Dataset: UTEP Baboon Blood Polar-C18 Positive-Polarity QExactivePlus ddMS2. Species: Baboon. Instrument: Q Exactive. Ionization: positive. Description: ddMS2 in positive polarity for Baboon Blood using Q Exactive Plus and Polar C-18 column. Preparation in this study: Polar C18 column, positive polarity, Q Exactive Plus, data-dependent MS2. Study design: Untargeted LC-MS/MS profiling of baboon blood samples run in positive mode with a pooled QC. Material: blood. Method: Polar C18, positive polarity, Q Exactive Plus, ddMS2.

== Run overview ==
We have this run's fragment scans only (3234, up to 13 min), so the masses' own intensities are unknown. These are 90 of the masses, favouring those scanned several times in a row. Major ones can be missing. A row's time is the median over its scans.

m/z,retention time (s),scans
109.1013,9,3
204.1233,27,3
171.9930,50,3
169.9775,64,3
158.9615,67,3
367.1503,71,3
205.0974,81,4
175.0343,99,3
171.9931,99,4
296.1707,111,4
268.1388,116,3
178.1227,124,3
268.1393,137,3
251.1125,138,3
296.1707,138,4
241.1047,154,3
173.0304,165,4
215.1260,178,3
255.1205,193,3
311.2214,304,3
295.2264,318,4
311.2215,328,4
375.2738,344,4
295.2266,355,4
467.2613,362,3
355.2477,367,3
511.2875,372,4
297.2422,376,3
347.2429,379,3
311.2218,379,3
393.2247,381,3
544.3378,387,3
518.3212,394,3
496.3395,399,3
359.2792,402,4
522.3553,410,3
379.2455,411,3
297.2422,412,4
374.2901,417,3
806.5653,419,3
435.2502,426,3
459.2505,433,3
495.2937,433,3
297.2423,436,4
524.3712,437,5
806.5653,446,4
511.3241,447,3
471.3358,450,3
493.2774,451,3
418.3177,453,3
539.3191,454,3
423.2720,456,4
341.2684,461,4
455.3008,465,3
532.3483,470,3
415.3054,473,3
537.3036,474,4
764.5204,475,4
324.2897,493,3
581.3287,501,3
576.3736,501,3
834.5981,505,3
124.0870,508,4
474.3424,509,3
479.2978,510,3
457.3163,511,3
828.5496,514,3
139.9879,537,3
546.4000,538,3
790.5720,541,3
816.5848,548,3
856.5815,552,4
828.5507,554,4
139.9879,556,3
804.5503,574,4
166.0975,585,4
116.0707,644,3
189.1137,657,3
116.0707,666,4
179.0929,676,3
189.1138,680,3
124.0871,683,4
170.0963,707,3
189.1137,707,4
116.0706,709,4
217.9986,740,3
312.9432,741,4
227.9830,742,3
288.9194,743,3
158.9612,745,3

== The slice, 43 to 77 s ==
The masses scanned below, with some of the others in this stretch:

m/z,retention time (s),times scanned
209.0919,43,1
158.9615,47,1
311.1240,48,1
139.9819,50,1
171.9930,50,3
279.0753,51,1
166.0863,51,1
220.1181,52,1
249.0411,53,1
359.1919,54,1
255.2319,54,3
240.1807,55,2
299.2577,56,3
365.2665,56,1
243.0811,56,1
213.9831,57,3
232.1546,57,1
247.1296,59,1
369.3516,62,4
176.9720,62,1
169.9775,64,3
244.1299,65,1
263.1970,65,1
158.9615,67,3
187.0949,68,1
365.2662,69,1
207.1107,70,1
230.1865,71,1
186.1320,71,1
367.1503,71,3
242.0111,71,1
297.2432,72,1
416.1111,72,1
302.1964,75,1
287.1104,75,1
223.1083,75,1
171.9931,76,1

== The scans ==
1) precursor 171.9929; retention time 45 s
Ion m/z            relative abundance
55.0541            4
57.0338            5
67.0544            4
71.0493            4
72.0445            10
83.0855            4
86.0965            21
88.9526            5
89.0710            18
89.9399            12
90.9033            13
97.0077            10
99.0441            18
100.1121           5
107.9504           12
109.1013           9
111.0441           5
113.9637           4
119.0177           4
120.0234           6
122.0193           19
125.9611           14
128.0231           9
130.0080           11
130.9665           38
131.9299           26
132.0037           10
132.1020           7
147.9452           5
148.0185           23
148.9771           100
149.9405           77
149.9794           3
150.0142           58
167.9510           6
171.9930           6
Likely inorganic or metal-containing ion. Estimated probability 0.80.

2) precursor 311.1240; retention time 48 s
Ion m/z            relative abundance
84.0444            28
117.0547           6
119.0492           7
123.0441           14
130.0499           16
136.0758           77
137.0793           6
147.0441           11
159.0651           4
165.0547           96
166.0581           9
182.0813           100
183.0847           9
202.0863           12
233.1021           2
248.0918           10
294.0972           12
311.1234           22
C14H18N2O6, seen as [M+H]+. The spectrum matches Glutamyltyrosine, NC(CCC(O)=NC(Cc1ccc(O)cc1)C(=O)O)C(=O)O (MSI level 2).
Peak formulas, by exact mass:
- m/z 311.1234 C14H19N2O6+ (precursor)
- m/z 294.0972 C14H16NO6+ (NH3 lost)
- m/z 248.0918 C13H14NO4+ (CH5NO2 lost)
- m/z 202.0863 C12H12NO2+
- m/z 182.0813 C9H12NO3+
- m/z 165.0547 C9H9O3+ (piece *C(Cc1ccc(O)cc1)C(=O)O)
- m/z 147.0441 C9H7O2+
- m/z 136.0758 C8H10NO+ tyrosine immonium
- m/z 130.0499 C5H8NO3+
- m/z 123.0441 C7H7O2+
- m/z 119.0492 C8H7O+
- m/z 84.0444 C4H6NO+

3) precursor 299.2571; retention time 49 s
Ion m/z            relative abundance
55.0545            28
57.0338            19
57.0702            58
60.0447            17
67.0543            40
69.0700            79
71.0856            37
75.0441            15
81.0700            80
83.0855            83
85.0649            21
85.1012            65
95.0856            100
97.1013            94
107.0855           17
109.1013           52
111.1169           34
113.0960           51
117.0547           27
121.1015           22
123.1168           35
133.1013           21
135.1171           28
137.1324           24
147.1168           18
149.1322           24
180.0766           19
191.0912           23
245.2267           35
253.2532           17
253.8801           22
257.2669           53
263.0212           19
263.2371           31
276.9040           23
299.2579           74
Ion formula C18H35O3+; adduct and structure open. Estimated probability 1.00. Likely class: Fatty Acyls.
Peak formulas, by exact mass:
- m/z 299.2579 C18H35O3+ (precursor)
- m/z 263.2371 C18H31O+ (2 H2O lost)
- m/z 253.2532 C17H33O+ (CH2O2 lost)
- m/z 245.2267 C18H29+ (3 H2O lost)
- m/z 149.1322 C11H17+
- m/z 147.1168 C11H15+
- m/z 137.1324 C10H17+
- m/z 135.1171 C10H15+
- m/z 133.1013 C10H13+
- m/z 123.1168 C9H15+
- m/z 121.1015 C9H13+
- m/z 117.0547 C5H9O3+
- m/z 113.0960 C7H13O+
- m/z 111.1169 C8H15+
- m/z 109.1013 C8H13+
- m/z 107.0855 C8H11+
- m/z 97.1013 C7H13+
- m/z 95.0856 C7H11+
- m/z 85.1012 C6H13+
- m/z 85.0649 C5H9O+
- m/z 83.0855 C6H11+
- m/z 81.0700 C6H9+
- m/z 75.0441 C3H7O2+
- m/z 71.0856 C5H11+
- m/z 69.0700 C5H9+
- m/z 67.0543 C5H7+
- m/z 57.0702 C4H9+
- m/z 57.0338 C3H5O+
- m/z 55.0545 C4H7+

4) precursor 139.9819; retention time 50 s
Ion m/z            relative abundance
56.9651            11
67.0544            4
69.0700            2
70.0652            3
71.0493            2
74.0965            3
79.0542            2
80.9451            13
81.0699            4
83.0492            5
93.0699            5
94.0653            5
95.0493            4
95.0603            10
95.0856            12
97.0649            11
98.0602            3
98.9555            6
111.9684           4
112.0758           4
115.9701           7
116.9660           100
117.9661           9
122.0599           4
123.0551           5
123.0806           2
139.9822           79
No annotation.

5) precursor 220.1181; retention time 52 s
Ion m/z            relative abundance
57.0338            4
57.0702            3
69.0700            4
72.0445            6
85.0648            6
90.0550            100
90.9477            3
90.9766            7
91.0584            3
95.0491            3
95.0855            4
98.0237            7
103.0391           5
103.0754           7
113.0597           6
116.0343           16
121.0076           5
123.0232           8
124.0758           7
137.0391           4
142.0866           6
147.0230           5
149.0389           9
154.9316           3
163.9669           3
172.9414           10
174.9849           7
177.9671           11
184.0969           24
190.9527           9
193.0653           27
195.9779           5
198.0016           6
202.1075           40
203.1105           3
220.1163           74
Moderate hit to pantothenic acid, OC(C(=O)NCCC(=O)O)C(C)(C)CO; C9H17NO5 as [M+H]+. The formula is firmer than the structure.
Peak formulas, by exact mass:
- m/z 220.1163 C9H18NO5+ (precursor)
- m/z 202.1075 C9H16NO4+ (H2O lost)
- m/z 184.0969 C9H14NO3+ (2 H2O lost)
- m/z 142.0866 C7H12NO2+ (C2H6O3 lost)
- m/z 124.0758 C7H10NO+
- m/z 116.0343 C4H6NO3+
- m/z 113.0597 C6H9O2+
- m/z 103.0754 C5H11O2+
- m/z 98.0237 C4H4NO2+
- m/z 95.0491 C6H7O+
- m/z 90.0550 C3H8NO2+
- m/z 85.0648 C5H9O+
- m/z 72.0445 C3H6NO+
- m/z 69.0700 C5H9+
- m/z 57.0702 C4H9+

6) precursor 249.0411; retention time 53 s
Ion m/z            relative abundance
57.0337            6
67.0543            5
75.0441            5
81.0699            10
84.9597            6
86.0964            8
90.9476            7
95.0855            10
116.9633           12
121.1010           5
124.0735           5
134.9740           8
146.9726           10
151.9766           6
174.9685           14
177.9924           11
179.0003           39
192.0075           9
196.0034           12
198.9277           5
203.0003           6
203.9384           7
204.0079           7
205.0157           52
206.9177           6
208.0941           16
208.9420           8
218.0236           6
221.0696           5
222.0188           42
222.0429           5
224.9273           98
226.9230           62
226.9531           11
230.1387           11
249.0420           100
Small ions: 95.0855 C7H11+, 81.0699 C6H9+, 67.0543 C5H7+, 57.0337 C3H5O+.

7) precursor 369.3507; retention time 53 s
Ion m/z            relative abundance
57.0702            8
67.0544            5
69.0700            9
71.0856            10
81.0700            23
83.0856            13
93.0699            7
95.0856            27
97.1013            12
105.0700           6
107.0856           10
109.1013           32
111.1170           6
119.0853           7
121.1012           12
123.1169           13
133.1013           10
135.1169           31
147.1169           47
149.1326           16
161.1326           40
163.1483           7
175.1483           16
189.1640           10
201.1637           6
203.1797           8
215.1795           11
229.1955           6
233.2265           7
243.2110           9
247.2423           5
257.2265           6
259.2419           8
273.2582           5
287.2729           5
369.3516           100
Ion formula C27H45+; adduct and structure open. Estimated probability 1.00.
Peak formulas, by exact mass:
- m/z 369.3516 C27H45+ (precursor)
- m/z 287.2729 C21H35+ (C6H10 lost)
- m/z 273.2582 C20H33+ (C7H12 lost)
- m/z 259.2419 C19H31+
- m/z 257.2265 C19H29+
- m/z 247.2423 C18H31+
- m/z 243.2110 C18H27+
- m/z 233.2265 C17H29+
- m/z 229.1955 C17H25+
- m/z 215.1795 C16H23+
- m/z 203.1797 C15H23+
- m/z 201.1637 C15H21+
- m/z 189.1640 C14H21+
- m/z 175.1483 C13H19+
- m/z 163.1483 C12H19+
- m/z 161.1326 C12H17+
- m/z 149.1326 C11H17+
- m/z 147.1169 C11H15+
- m/z 135.1169 C10H15+
- m/z 133.1013 C10H13+
- m/z 123.1169 C9H15+
- m/z 121.1012 C9H13+
- m/z 119.0853 C9H11+
- m/z 111.1170 C8H15+
- m/z 109.1013 C8H13+
- m/z 107.0856 C8H11+
- m/z 105.0700 C8H9+
- m/z 97.1013 C7H13+
- m/z 95.0856 C7H11+
- m/z 93.0699 C7H9+
- m/z 83.0856 C6H11+
- m/z 81.0700 C6H9+
- m/z 71.0856 C5H11+
- m/z 69.0700 C5H9+
- m/z 67.0544 C5H7+
- m/z 57.0702 C4H9+

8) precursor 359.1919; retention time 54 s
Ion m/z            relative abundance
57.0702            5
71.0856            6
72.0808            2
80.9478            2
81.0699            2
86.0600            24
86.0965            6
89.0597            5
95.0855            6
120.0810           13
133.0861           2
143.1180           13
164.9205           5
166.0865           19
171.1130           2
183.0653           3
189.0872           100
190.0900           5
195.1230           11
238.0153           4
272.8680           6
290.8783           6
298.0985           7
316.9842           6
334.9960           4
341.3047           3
Likely formula C15H26N4O6 ([M+H]+, ion C15H27N4O6+). This scan alone may not settle the call. Estimated probability 0.83.
Candidates for C15H26N4O6 [M+H]+, with the chance of each:
- CC(C)CC(NC(=O)CN)C(=O)N1CC(O)CC1C(=O)NCC(=O)O (in silico), p=8%
- CCC(C)C(NC(=O)CN)C(=O)N1CC(O)CC1C(=O)NCC(=O)O (in silico), p=3%
- something else, p=89%
Peak formulas, by exact mass:
- m/z 195.1230 C8H19O5+
- m/z 189.0872 C7H13N2O4+
- m/z 166.0865 C9H12NO2+
- m/z 143.1180 C7H15N2O+
- m/z 120.0810 C8H10N+
- m/z 95.0855 C7H11+
- m/z 89.0597 C4H9O2+
- m/z 86.0965 C5H12N+
- m/z 86.0600 C4H8NO+
- m/z 71.0856 C5H11+
- m/z 57.0702 C4H9+

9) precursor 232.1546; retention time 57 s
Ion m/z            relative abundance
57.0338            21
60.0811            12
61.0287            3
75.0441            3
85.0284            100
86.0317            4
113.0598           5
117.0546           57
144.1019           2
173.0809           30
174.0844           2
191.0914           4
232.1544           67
Lipid: CAR 4:0 (C11H21NO4, [M+H]+).
Peak formulas, by exact mass:
- m/z 232.1544 C11H22NO4+ (precursor)
- m/z 173.0809 C8H13O4+ (C3H9N lost)
- m/z 117.0546 C5H9O3+
- m/z 113.0598 C6H9O2+
- m/z 85.0284 C4H5O2+
- m/z 60.0811 C3H10N+
- m/z 57.0338 C3H5O+

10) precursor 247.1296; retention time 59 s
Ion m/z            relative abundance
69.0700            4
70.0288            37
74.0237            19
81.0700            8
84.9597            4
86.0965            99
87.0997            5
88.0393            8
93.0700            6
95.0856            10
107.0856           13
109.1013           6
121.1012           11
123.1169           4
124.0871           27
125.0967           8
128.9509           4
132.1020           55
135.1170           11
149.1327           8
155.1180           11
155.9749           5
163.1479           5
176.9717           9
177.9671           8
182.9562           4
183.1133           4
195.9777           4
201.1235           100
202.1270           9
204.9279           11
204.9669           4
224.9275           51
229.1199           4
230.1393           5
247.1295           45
Likely formula C10H18N2O5 ([M+H]+, ion C10H19N2O5+). Estimated probability 0.95.
Candidates for C10H18N2O5 [M+H]+, with the chance of each:
- beta-Aspartylleucine, CC(C)CC(NC(=O)CC(N)C(=O)O)C(=O)O, p=13%
- something else, p=87%
Peak formulas, by exact mass:
- m/z 247.1295 C10H19N2O5+ (precursor)
- m/z 201.1235 C9H17N2O3+ (CH2O2 lost)
- m/z 155.1180 C8H15N2O+ (C2H4O4 lost)
- m/z 132.1020 C6H14NO2+
- m/z 125.0967 C8H13O+
- m/z 121.1012 C9H13+
- m/z 109.1013 C8H13+
- m/z 107.0856 C8H11+
- m/z 95.0856 C7H11+
- m/z 93.0700 C7H9+
- m/z 88.0393 C3H6NO2+
- m/z 86.0965 C5H12N+
- m/z 81.0700 C6H9+
- m/z 74.0237 C2H4NO2+
- m/z 70.0288 C3H4NO+
- m/z 69.0700 C5H9+

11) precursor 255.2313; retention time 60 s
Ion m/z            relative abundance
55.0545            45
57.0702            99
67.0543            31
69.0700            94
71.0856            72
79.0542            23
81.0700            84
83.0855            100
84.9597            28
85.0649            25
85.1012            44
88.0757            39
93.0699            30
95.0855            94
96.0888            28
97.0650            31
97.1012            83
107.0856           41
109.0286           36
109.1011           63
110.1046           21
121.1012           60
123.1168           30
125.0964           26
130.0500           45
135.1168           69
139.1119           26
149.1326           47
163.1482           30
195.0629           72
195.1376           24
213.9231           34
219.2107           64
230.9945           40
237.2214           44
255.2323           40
Ion formula C16H31O2+; adduct and structure open. Estimated probability 1.00.
Peak formulas, by exact mass:
- m/z 255.2323 C16H31O2+ (precursor)
- m/z 237.2214 C16H29O+ (H2O lost)
- m/z 219.2107 C16H27+ (2 H2O lost)
- m/z 139.1119 C9H15O+
- m/z 135.1168 C10H15+
- m/z 125.0964 C8H13O+
- m/z 123.1168 C9H15+
- m/z 121.1012 C9H13+
- m/z 109.1011 C8H13+
- m/z 107.0856 C8H11+
- m/z 97.1012 C7H13+
- m/z 97.0650 C6H9O+
- m/z 95.0855 C7H11+
- m/z 93.0699 C7H9+
- m/z 85.1012 C6H13+
- m/z 85.0649 C5H9O+
- m/z 83.0855 C6H11+
- m/z 81.0700 C6H9+
- m/z 79.0542 C6H7+
- m/z 71.0856 C5H11+
- m/z 69.0700 C5H9+
- m/z 67.0543 C5H7+
- m/z 57.0702 C4H9+
- m/z 55.0545 C4H7+

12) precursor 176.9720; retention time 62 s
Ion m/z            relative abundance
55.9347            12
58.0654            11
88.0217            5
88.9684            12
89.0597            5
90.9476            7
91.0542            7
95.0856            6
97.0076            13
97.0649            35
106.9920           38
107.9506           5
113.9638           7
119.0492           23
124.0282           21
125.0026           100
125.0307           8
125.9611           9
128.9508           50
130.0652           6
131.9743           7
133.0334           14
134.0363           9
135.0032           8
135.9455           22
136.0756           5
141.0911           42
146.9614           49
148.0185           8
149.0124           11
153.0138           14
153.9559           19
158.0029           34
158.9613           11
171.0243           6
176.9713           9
Likely inorganic or metal-containing ion. Estimated probability 0.80.

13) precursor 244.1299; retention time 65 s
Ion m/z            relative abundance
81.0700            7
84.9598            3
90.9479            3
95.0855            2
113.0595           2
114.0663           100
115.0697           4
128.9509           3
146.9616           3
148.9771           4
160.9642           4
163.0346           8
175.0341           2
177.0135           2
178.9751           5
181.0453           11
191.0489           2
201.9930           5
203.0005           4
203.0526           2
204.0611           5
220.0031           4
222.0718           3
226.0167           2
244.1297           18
Small ions: 114.0663 C4H8N3O+, 81.0700 C6H9+.

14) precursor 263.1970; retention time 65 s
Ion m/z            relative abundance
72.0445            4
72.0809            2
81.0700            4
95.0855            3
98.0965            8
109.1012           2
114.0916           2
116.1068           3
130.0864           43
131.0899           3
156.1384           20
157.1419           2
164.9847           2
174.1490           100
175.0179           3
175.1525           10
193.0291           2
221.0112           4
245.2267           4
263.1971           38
Likely formula C12H26N2O4 ([M+H]+, ion C12H27N2O4+). Estimated probability 0.95.
Peak formulas, by exact mass:
- m/z 263.1971 C12H27N2O4+ (precursor)
- m/z 174.1490 C9H20NO2+ (C3H7NO2 lost)
- m/z 156.1384 C9H18NO+
- m/z 130.0864 C6H12NO2+
- m/z 98.0965 C6H12N+
- m/z 72.0445 C3H6NO+

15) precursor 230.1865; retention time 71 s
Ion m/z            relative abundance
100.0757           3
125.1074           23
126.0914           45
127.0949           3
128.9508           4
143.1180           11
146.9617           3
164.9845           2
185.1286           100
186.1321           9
Ion formula C11H24N3O2+; adduct and structure open. Estimated probability 0.98. Likely class: Carboxylic acids and derivatives.
Peak formulas, by exact mass:
- m/z 185.1286 C9H17N2O2+ (C2H7N lost)
- m/z 143.1180 C7H15N2O+ (C4H9NO lost)
- m/z 126.0914 C7H12NO+
- m/z 125.1074 C7H13N2+

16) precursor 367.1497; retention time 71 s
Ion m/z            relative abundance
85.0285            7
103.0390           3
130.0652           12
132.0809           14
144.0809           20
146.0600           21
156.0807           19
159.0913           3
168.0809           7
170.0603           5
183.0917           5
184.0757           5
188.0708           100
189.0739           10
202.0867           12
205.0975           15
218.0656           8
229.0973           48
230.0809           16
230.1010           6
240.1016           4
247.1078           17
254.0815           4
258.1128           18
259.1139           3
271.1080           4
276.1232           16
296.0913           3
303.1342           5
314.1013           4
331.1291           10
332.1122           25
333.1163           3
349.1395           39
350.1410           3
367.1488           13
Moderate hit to 1-beta-D-Glucopyranosyl-L-tryptophan, NC(Cc1cn(C2OC(CO)C(O)C(O)C2O)c2ccccc12)C(=O)O; C17H22N2O7 as [M+H]+. The formula is firmer than the structure.
Peak formulas, by exact mass:
- m/z 367.1488 C17H23N2O7+ (precursor)
- m/z 332.1122 C17H18NO6+ (H2O + NH3 lost)
- m/z 314.1013 C17H16NO5+ (2 H2O + NH3 lost)
- m/z 303.1342 C16H19N2O4+ (CH2O2 + H2O lost)
- m/z 276.1232 C15H18NO4+ (C2H5NO3 lost)
- m/z 258.1128 C15H16NO3+
- m/z 240.1016 C15H14NO2+
- m/z 230.0809 C13H12NO3+
- m/z 229.0973 C13H13N2O2+
- m/z 218.0656 C8H12NO6+
- m/z 202.0867 C12H12NO2+
- m/z 188.0708 C11H10NO2+
- m/z 184.0757 C12H10NO+
- m/z 183.0917 C12H11N2+
- m/z 170.0603 C11H8NO+
- m/z 168.0809 C12H10N+
- m/z 159.0913 C10H11N2+
- m/z 156.0807 C11H10N+
- m/z 146.0600 C9H8NO+
- m/z 144.0809 C10H10N+
- m/z 132.0809 C9H10N+
- m/z 130.0652 C9H8N+
- m/z 85.0285 C4H5O2+

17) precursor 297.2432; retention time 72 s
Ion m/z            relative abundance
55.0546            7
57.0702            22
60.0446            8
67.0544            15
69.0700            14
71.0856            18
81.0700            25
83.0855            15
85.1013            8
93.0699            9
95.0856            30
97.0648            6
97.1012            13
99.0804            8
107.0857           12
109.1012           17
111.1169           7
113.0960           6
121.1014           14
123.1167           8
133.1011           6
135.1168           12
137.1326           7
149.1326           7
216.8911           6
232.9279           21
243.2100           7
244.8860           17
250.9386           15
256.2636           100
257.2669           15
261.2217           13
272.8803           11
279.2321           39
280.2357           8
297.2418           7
Ion formula C18H33O3+; adduct and structure open. Estimated probability 1.00.
Peak formulas, by exact mass:
- m/z 297.2418 C18H33O3+ (precursor)
- m/z 279.2321 C18H31O2+ (H2O lost)
- m/z 261.2217 C18H29O+ (2 H2O lost)
- m/z 243.2100 C18H27+ (3 H2O lost)
- m/z 149.1326 C11H17+
- m/z 137.1326 C10H17+
- m/z 135.1168 C10H15+
- m/z 133.1011 C10H13+
- m/z 123.1167 C9H15+
- m/z 121.1014 C9H13+
- m/z 113.0960 C7H13O+
- m/z 111.1169 C8H15+
- m/z 109.1012 C8H13+
- m/z 107.0857 C8H11+
- m/z 99.0804 C6H11O+
- m/z 97.1012 C7H13+
- m/z 97.0648 C6H9O+
- m/z 95.0856 C7H11+
- m/z 93.0699 C7H9+
- m/z 85.1013 C6H13+
- m/z 83.0855 C6H11+
- m/z 81.0700 C6H9+
- m/z 71.0856 C5H11+
- m/z 69.0700 C5H9+
- m/z 67.0544 C5H7+
- m/z 57.0702 C4H9+
- m/z 55.0546 C4H7+

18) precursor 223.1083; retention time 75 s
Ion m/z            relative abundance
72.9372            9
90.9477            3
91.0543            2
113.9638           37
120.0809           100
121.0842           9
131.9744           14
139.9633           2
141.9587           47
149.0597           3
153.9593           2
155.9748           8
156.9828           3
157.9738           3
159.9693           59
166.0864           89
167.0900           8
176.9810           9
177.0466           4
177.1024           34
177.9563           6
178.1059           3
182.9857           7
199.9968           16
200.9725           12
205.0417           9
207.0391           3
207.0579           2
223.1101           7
[M+H]+ of C11H14N2O3: Glycyl-phenylalanine, NCC(=O)NC(Cc1ccccc1)C(=O)O, or an isomer much like it. Estimated probability 0.92.
Peak formulas, by exact mass:
- m/z 223.1101 C11H15N2O3+ (precursor)
- m/z 177.1024 C10H13N2O+ (CH2O2 lost)
- m/z 166.0864 C9H12NO2+ (C2H3NO lost)
- m/z 120.0809 C8H10N+

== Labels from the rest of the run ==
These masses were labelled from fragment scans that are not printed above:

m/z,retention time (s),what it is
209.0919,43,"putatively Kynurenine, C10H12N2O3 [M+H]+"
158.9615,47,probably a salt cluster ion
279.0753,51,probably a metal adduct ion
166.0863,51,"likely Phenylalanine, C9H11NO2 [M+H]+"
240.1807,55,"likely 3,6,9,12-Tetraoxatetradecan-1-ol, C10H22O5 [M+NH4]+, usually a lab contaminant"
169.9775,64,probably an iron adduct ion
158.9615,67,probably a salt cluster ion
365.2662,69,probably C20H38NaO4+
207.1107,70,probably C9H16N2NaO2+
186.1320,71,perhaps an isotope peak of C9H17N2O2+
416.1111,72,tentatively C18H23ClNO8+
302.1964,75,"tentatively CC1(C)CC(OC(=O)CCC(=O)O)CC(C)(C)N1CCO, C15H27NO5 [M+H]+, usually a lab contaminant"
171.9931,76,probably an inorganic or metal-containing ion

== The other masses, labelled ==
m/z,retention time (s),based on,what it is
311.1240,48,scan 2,"putatively Glutamyltyrosine, C14H18N2O6 [M+H]+"
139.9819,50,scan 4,unlabelled
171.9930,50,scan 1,probably an inorganic or metal-containing ion
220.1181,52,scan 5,"tentatively pantothenic acid or an isomer, C9H17NO5 [M+H]+"
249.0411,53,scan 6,unlabelled
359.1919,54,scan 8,probably C15H26N4O6 [M+H]+
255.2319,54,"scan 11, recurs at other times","C16H31O2+ (perhaps background, or a peak's tail)"
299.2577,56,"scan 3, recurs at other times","C18H35O3+ (perhaps background, or a peak's tail)"
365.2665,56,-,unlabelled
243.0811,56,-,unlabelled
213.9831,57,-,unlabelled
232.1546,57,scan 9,"CAR 4:0, C11H21NO4 [M+H]+"
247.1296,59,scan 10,probably C10H18N2O5 [M+H]+
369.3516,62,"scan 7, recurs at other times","C27H45+ (perhaps background, or a peak's tail)"
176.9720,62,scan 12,probably an inorganic or metal-containing ion
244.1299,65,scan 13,unlabelled
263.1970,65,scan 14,probably C12H26N2O4 [M+H]+
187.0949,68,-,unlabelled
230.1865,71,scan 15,C11H24N3O2+
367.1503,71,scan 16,"tentatively 1-beta-D-Glucopyranosyl-L-tryptophan or an isomer, C17H22N2O7 [M+H]+"
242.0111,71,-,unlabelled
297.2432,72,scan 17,C18H33O3+
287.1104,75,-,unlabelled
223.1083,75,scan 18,"Glycyl-phenylalanine or an isomer, C11H14N2O3 [M+H]+"